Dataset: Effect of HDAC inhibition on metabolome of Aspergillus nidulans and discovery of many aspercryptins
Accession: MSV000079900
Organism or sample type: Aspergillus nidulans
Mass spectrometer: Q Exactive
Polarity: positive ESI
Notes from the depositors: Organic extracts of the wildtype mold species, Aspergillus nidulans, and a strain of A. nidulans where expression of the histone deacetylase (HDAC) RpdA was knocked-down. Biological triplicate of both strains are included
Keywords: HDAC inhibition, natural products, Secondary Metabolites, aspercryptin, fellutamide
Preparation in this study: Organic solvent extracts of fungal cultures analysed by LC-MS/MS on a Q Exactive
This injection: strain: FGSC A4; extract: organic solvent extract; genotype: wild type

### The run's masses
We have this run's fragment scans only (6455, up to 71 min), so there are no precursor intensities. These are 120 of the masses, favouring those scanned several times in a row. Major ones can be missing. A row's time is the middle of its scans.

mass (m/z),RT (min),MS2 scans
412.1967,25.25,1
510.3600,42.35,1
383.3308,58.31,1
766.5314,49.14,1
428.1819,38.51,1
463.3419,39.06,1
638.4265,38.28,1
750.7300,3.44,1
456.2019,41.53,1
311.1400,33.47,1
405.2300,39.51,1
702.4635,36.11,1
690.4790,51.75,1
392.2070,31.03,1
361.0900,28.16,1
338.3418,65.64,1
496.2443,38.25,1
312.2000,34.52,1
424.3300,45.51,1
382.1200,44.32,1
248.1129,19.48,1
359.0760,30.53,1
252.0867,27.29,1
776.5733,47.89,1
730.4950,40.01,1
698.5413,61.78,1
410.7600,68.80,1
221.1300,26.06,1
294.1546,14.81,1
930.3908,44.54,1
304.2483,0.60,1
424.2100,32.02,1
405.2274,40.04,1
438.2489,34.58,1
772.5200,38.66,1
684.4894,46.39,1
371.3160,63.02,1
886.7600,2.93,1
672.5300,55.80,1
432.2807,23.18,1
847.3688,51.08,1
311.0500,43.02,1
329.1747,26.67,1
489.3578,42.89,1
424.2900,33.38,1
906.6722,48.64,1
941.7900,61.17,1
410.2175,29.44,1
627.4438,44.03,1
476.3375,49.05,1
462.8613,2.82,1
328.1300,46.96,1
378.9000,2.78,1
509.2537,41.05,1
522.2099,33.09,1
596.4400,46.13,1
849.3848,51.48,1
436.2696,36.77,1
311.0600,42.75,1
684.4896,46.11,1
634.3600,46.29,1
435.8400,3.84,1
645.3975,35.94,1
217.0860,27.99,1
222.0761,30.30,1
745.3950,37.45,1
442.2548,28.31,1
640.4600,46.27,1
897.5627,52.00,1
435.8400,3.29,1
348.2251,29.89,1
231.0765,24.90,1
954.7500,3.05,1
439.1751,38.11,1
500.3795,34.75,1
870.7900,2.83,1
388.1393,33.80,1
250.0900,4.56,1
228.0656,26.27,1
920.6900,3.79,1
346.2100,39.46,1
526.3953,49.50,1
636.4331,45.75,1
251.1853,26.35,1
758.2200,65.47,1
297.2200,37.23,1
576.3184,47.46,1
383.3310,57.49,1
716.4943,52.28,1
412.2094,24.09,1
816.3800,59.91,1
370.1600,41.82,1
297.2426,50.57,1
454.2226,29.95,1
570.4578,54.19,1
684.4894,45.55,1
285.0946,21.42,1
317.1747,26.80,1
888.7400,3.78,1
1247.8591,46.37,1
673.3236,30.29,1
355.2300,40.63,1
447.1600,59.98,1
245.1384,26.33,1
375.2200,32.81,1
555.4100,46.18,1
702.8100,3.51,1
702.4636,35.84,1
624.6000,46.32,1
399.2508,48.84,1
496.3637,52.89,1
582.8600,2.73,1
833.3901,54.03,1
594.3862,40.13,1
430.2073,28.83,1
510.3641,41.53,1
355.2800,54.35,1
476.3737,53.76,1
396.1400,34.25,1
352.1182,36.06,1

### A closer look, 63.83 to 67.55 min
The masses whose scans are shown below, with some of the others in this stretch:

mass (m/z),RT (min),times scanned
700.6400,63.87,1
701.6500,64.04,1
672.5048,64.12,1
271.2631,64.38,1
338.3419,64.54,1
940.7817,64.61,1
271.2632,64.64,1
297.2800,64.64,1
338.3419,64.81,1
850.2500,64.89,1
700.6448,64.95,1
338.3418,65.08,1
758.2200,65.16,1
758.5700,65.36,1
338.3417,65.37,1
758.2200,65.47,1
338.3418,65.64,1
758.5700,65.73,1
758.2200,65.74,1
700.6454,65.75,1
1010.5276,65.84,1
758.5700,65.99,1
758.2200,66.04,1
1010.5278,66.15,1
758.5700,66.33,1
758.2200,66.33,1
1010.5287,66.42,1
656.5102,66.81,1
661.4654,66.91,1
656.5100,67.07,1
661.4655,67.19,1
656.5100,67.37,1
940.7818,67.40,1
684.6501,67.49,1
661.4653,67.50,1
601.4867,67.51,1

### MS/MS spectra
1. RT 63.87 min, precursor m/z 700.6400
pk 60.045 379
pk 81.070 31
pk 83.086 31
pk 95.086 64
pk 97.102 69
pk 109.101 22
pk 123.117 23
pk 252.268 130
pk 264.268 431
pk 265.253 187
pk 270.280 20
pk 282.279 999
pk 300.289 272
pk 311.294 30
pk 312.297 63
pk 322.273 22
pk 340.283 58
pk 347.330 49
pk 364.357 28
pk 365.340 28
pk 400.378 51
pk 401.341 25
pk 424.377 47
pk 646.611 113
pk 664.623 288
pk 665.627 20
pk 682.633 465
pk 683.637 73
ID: Precursor loses H2O to 682.633, 3 H2O to 646.611. Fragments with one fitting formula: 97.102 C7H13+, 95.086 C7H11+, 60.045 C2H6NO+. Formula: undetermined. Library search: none.

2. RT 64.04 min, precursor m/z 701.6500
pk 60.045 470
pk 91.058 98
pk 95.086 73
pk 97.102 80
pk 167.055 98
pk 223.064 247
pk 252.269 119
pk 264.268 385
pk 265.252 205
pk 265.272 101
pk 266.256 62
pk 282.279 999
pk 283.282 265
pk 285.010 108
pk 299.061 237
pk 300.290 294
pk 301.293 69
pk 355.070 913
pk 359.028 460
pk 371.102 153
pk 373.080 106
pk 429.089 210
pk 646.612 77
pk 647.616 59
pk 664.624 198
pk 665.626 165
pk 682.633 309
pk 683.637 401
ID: Best ion formula, uncertain: C42H86NO6+. What was isolated is the M+1 isotope of that ion.

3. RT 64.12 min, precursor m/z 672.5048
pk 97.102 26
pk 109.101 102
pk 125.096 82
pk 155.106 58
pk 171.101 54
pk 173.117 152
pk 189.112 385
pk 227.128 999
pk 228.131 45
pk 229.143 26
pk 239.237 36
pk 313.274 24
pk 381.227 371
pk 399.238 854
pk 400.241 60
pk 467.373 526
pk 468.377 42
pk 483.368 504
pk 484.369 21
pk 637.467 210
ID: Best ion formula, uncertain: C37H70NO9+.
Fragment ions:
  109.101 = C8H13+
  125.096 = C8H13O+
  155.106 = C9H15O2+
  171.101 = C9H15O3+
  173.117 = C9H17O3+
  189.112 = C9H17O4+
  227.128 = C12H19O4+
  399.238 = C21H35O7+
  467.373 = C28H51O5+
  483.368 = C28H51O6+
  637.467 = C37H65O8+ (H2O + NH3 lost)

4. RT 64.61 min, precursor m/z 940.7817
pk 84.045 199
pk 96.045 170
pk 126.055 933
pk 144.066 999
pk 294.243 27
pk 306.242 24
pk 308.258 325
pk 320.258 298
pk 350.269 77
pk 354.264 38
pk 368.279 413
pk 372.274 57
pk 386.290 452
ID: Fragments with one fitting formula: 144.066 C6H10NO3+, 96.045 C5H6NO+, 84.045 C4H6NO+. Formula: undetermined. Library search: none.

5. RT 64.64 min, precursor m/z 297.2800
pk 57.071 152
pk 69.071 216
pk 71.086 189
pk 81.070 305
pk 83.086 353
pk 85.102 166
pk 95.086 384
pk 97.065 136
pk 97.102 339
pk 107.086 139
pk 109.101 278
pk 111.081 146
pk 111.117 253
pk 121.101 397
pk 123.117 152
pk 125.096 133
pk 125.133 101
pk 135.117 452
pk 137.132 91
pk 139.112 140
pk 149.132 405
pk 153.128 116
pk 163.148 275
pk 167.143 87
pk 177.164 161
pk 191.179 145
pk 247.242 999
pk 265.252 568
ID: Ion C19H37O2+, likely [M+H]+ of C19H36O2; structure open. Confidence 0.84. Likely class: Fatty Acyls.
Fragment ions:
  57.071 = C4H9+
  69.071 = C5H9+
  71.086 = C5H11+
  81.070 = C6H9+
  83.086 = C6H11+
  85.102 = C6H13+
  95.086 = C7H11+
  97.065 = C6H9O+
  97.102 = C7H13+
  107.086 = C8H11+
  109.101 = C8H13+
  111.081 = C7H11O+
  111.117 = C8H15+
  121.101 = C9H13+
  123.117 = C9H15+
  125.096 = C8H13O+
  125.133 = C9H17+
  135.117 = C10H15+
  137.132 = C10H17+
  139.112 = C9H15O+
  149.132 = C11H17+
  153.128 = C10H17O+
  163.148 = C12H19+
  167.143 = C11H19O+
  247.242 = C18H31+
  265.252 = C18H33O+ (CH4O lost)

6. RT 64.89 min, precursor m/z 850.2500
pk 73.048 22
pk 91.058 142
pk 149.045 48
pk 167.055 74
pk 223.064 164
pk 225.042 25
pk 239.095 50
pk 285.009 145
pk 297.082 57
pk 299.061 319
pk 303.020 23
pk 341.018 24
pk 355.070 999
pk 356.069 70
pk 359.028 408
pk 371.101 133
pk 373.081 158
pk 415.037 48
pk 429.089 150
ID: Reads as siloxane background ion. Confidence 0.95.

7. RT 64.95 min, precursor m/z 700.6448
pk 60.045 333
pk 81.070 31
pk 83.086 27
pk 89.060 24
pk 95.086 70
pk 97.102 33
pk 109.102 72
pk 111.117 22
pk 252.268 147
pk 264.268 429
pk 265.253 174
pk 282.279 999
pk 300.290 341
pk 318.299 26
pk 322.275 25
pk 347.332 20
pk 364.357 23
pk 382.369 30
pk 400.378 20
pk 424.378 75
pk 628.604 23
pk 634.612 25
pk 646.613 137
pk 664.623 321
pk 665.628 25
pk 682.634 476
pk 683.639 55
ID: Ion C42H86NO6+, likely [M+H]+ of C42H85NO6; structure open. Confidence 0.97. Likely class: Sphingolipids.
Fragment ions:
  60.045 = C2H6NO+
  95.086 = C7H11+
  109.102 = C8H13+
  252.268 = C17H34N+
  264.268 = C18H34N+
  265.253 = C18H33O+
  282.279 = C18H36NO+
  300.290 = C18H38NO2+
  646.613 = C42H80NO3+ (3 H2O lost)
  664.623 = C42H82NO4+ (2 H2O lost)
  682.634 = C42H84NO5+ (H2O lost)

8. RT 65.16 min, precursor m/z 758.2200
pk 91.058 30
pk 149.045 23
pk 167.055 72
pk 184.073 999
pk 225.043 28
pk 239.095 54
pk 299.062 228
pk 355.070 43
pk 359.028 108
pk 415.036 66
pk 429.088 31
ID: Reads as siloxane background ion. Confidence 0.95.

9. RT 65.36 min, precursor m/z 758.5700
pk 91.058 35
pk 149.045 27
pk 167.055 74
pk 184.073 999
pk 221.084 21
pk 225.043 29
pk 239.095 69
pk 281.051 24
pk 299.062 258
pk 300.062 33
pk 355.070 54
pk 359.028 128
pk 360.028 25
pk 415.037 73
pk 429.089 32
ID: Lipid: PC 34:2 (C42H80NO8P, [M+H]+).
Fragment ions:
  184.073 = C5H15NO4P+

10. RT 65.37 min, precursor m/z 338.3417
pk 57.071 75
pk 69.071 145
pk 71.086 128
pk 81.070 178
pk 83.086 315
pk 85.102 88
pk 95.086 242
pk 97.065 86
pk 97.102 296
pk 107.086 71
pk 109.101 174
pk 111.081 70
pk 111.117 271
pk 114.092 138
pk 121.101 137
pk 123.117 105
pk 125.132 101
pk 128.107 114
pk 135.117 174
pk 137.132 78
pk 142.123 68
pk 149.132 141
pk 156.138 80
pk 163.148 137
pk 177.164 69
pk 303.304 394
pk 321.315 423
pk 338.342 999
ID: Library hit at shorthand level: FA 22:1 amide | C22H43NO | [M+H]+. The chain is known only by its carbons and double bonds. Compound class: fatty acid amide.
Fragment ions:
  57.071 = C4H9+
  69.071 = C5H9+
  71.086 = C5H11+
  81.070 = C6H9+
  83.086 = C6H11+
  85.102 = C6H13+
  95.086 = C7H11+
  97.065 = C6H9O+
  97.102 = C7H13+
  107.086 = C8H11+
  109.101 = C8H13+
  111.081 = C7H11O+
  111.117 = C8H15+
  114.092 = C6H12NO+
  121.101 = C9H13+
  123.117 = C9H15+
  125.132 = C9H17+
  128.107 = C7H14NO+
  135.117 = C10H15+
  137.132 = C10H17+
  142.123 = C8H16NO+
  149.132 = C11H17+
  156.138 = C9H18NO+
  163.148 = C12H19+
  177.164 = C13H21+
  303.304 = C22H39+ (H2O + NH3 lost)
  321.315 = C22H41O+ (NH3 lost)
  338.342 = precursor

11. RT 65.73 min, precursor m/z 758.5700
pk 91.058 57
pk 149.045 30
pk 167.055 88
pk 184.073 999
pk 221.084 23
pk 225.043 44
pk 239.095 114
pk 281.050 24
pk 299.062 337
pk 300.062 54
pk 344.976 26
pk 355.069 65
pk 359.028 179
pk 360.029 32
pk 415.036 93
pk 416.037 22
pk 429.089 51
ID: phosphatidylcholine; PC 34:2; C42H80NO8P; [M+H]+.
Fragment ions:
  184.073 = C5H15NO4P+
  239.095 = C15H13NO2+•

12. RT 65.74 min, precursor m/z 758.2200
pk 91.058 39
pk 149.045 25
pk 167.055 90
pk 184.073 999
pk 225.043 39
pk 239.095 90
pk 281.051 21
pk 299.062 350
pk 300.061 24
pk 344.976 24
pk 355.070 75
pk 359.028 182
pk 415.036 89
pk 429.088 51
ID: Reads as siloxane background ion. Confidence 0.95.

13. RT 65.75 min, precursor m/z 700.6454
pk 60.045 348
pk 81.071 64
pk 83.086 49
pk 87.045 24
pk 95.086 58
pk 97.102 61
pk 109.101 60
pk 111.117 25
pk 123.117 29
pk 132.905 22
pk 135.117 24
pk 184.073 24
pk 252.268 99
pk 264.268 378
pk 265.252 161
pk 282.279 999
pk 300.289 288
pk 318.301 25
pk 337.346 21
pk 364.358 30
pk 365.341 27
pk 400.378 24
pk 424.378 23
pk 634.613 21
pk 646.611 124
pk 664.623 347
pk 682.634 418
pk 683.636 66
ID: Ion C42H86NO6+, likely [M+H]+ of C42H85NO6; structure open. Confidence 0.97. Likely class: Sphingolipids.
Fragment ions:
  60.045 = C2H6NO+
  81.071 = C6H9+
  83.086 = C6H11+
  95.086 = C7H11+
  97.102 = C7H13+
  109.101 = C8H13+
  252.268 = C17H34N+
  264.268 = C18H34N+
  265.252 = C18H33O+
  282.279 = C18H36NO+
  300.289 = C18H38NO2+
  664.623 = C42H82NO4+ (2 H2O lost)
  682.634 = C42H84NO5+ (H2O lost)

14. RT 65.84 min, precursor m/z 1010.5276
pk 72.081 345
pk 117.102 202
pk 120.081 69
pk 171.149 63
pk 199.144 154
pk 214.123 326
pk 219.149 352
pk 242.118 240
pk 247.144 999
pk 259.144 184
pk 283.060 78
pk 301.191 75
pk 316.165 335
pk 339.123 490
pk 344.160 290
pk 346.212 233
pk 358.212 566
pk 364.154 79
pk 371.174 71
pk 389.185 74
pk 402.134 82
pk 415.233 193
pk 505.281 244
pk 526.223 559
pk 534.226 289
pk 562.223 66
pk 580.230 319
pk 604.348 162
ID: Fragments with one fitting formula: 120.081 C8H10N+, 117.102 C5H13N2O+, 72.081 C4H10N+. Formula: undetermined. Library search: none.

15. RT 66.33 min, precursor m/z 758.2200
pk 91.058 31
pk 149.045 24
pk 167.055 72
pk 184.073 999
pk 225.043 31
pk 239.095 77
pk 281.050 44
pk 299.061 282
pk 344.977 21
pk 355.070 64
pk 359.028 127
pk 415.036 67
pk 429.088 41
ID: Reads as siloxane background ion. Confidence 0.95.

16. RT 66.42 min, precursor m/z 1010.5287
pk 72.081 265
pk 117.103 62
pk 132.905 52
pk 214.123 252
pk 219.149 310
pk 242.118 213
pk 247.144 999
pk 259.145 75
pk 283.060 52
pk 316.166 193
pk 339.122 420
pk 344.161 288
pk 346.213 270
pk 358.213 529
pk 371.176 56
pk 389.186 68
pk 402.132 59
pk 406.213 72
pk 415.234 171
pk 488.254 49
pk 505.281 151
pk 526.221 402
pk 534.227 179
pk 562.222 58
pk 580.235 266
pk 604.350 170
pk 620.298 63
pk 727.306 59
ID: Fragments with one fitting formula: 117.103 C5H13N2O+, 72.081 C4H10N+. Formula: undetermined. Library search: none.

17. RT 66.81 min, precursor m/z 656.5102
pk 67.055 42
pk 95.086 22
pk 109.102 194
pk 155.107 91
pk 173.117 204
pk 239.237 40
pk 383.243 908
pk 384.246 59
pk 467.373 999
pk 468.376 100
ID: Best ion formula, uncertain: C37H70NO8+.
Fragment ions:
  67.055 = C5H7+
  109.102 = C8H13+
  155.107 = C9H15O2+
  173.117 = C9H17O3+
  239.237 = C16H31O+
  383.243 = C21H35O6+
  467.373 = C28H51O5+

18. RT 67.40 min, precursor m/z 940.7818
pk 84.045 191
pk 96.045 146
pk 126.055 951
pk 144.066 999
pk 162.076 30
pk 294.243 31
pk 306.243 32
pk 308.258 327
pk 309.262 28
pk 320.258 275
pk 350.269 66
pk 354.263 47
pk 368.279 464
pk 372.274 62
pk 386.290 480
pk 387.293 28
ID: Fragments with one fitting formula: 144.066 C6H10NO3+, 96.045 C5H6NO+, 84.045 C4H6NO+. Formula: undetermined. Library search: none.

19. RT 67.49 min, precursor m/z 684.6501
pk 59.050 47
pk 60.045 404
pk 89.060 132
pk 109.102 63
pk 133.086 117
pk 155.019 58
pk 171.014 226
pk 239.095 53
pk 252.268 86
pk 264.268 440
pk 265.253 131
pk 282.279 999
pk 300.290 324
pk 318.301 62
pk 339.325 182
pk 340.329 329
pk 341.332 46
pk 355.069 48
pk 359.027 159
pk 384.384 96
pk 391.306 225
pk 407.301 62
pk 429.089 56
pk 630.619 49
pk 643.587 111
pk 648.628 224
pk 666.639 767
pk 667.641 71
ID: Ion C42H86NO5+, likely [M+H]+ of C42H85NO5; structure open. Confidence 0.97. Likely class: Sphingolipids.
Fragment ions:
  59.050 = C3H7O+
  60.045 = C2H6NO+
  109.102 = C8H13+
  252.268 = C17H34N+
  264.268 = C18H34N+
  265.253 = C18H33O+
  282.279 = C18H36NO+
  300.290 = C18H38NO2+
  318.301 = C18H40NO3+
  339.325 = C22H43O2+
  384.384 = C24H50NO2+
  630.619 = C42H80NO2+ (3 H2O lost)
  648.628 = C42H82NO3+ (2 H2O lost)
  666.639 = C42H84NO4+ (H2O lost)

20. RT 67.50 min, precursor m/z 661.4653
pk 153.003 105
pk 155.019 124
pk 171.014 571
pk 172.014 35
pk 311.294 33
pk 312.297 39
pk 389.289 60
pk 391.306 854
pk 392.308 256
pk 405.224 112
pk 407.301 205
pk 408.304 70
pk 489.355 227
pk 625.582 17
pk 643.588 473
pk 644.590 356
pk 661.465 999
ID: Best ion formula, uncertain: C37H66NaO8+.
Fragment ions:
  389.289 = C21H41O6+
  391.306 = C21H43O6+
  405.224 = C21H34NaO6+
  407.301 = C21H43O7+
  489.355 = C28H50NaO5+
  661.465 = precursor

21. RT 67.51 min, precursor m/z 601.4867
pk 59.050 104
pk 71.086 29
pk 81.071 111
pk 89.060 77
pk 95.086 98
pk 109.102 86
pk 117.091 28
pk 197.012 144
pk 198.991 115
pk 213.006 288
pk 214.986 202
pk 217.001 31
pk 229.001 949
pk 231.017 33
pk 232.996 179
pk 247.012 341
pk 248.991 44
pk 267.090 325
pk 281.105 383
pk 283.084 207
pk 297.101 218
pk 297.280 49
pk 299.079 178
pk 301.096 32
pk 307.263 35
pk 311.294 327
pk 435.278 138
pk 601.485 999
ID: Fragments with one fitting formula: 109.102 C8H13+, 95.086 C7H11+, 89.060 C4H9O2+, 81.071 C6H9+, 59.050 C3H7O+. Formula: undetermined. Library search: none.

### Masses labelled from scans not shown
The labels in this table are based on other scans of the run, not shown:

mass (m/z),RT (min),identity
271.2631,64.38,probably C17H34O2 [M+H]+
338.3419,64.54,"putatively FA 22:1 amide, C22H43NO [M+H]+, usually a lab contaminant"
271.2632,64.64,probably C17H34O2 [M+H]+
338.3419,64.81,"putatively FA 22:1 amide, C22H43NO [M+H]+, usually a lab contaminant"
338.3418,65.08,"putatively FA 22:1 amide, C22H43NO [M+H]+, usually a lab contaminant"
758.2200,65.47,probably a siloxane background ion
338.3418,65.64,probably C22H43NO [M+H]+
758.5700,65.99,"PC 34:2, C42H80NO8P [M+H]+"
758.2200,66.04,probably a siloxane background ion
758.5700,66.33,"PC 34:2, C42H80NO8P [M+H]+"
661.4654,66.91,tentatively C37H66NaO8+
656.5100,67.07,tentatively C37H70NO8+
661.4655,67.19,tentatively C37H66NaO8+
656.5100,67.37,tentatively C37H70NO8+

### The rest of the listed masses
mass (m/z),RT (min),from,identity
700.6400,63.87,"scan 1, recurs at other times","no label (perhaps background, or a peak's tail)"
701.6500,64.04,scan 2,perhaps an isotope peak of C42H86NO6+
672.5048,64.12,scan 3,tentatively C37H70NO9+
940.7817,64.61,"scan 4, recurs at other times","no label (perhaps background, or a peak's tail)"
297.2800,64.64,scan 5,probably C19H36O2 [M+H]+
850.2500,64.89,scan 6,probably a siloxane background ion
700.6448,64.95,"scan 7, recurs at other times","probably C42H85NO6 [M+H]+ (perhaps background, or a peak's tail)"
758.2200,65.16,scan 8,probably a siloxane background ion
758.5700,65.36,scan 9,"PC 34:2, C42H80NO8P [M+H]+"
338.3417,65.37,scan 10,"putatively FA 22:1 amide, C22H43NO [M+H]+, usually a lab contaminant"
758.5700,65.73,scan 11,"PC 34:2, C42H80NO8P [M+H]+"
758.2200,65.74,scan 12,probably a siloxane background ion
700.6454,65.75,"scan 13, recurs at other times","probably C42H85NO6 [M+H]+ (perhaps background, or a peak's tail)"
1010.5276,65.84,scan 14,no label
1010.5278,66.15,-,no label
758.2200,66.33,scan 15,probably a siloxane background ion
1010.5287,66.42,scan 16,no label
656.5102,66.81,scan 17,tentatively C37H70NO8+
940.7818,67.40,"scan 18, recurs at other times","no label (perhaps background, or a peak's tail)"
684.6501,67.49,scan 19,probably C42H85NO5 [M+H]+
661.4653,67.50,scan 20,tentatively C37H66NaO8+
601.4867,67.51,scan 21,no label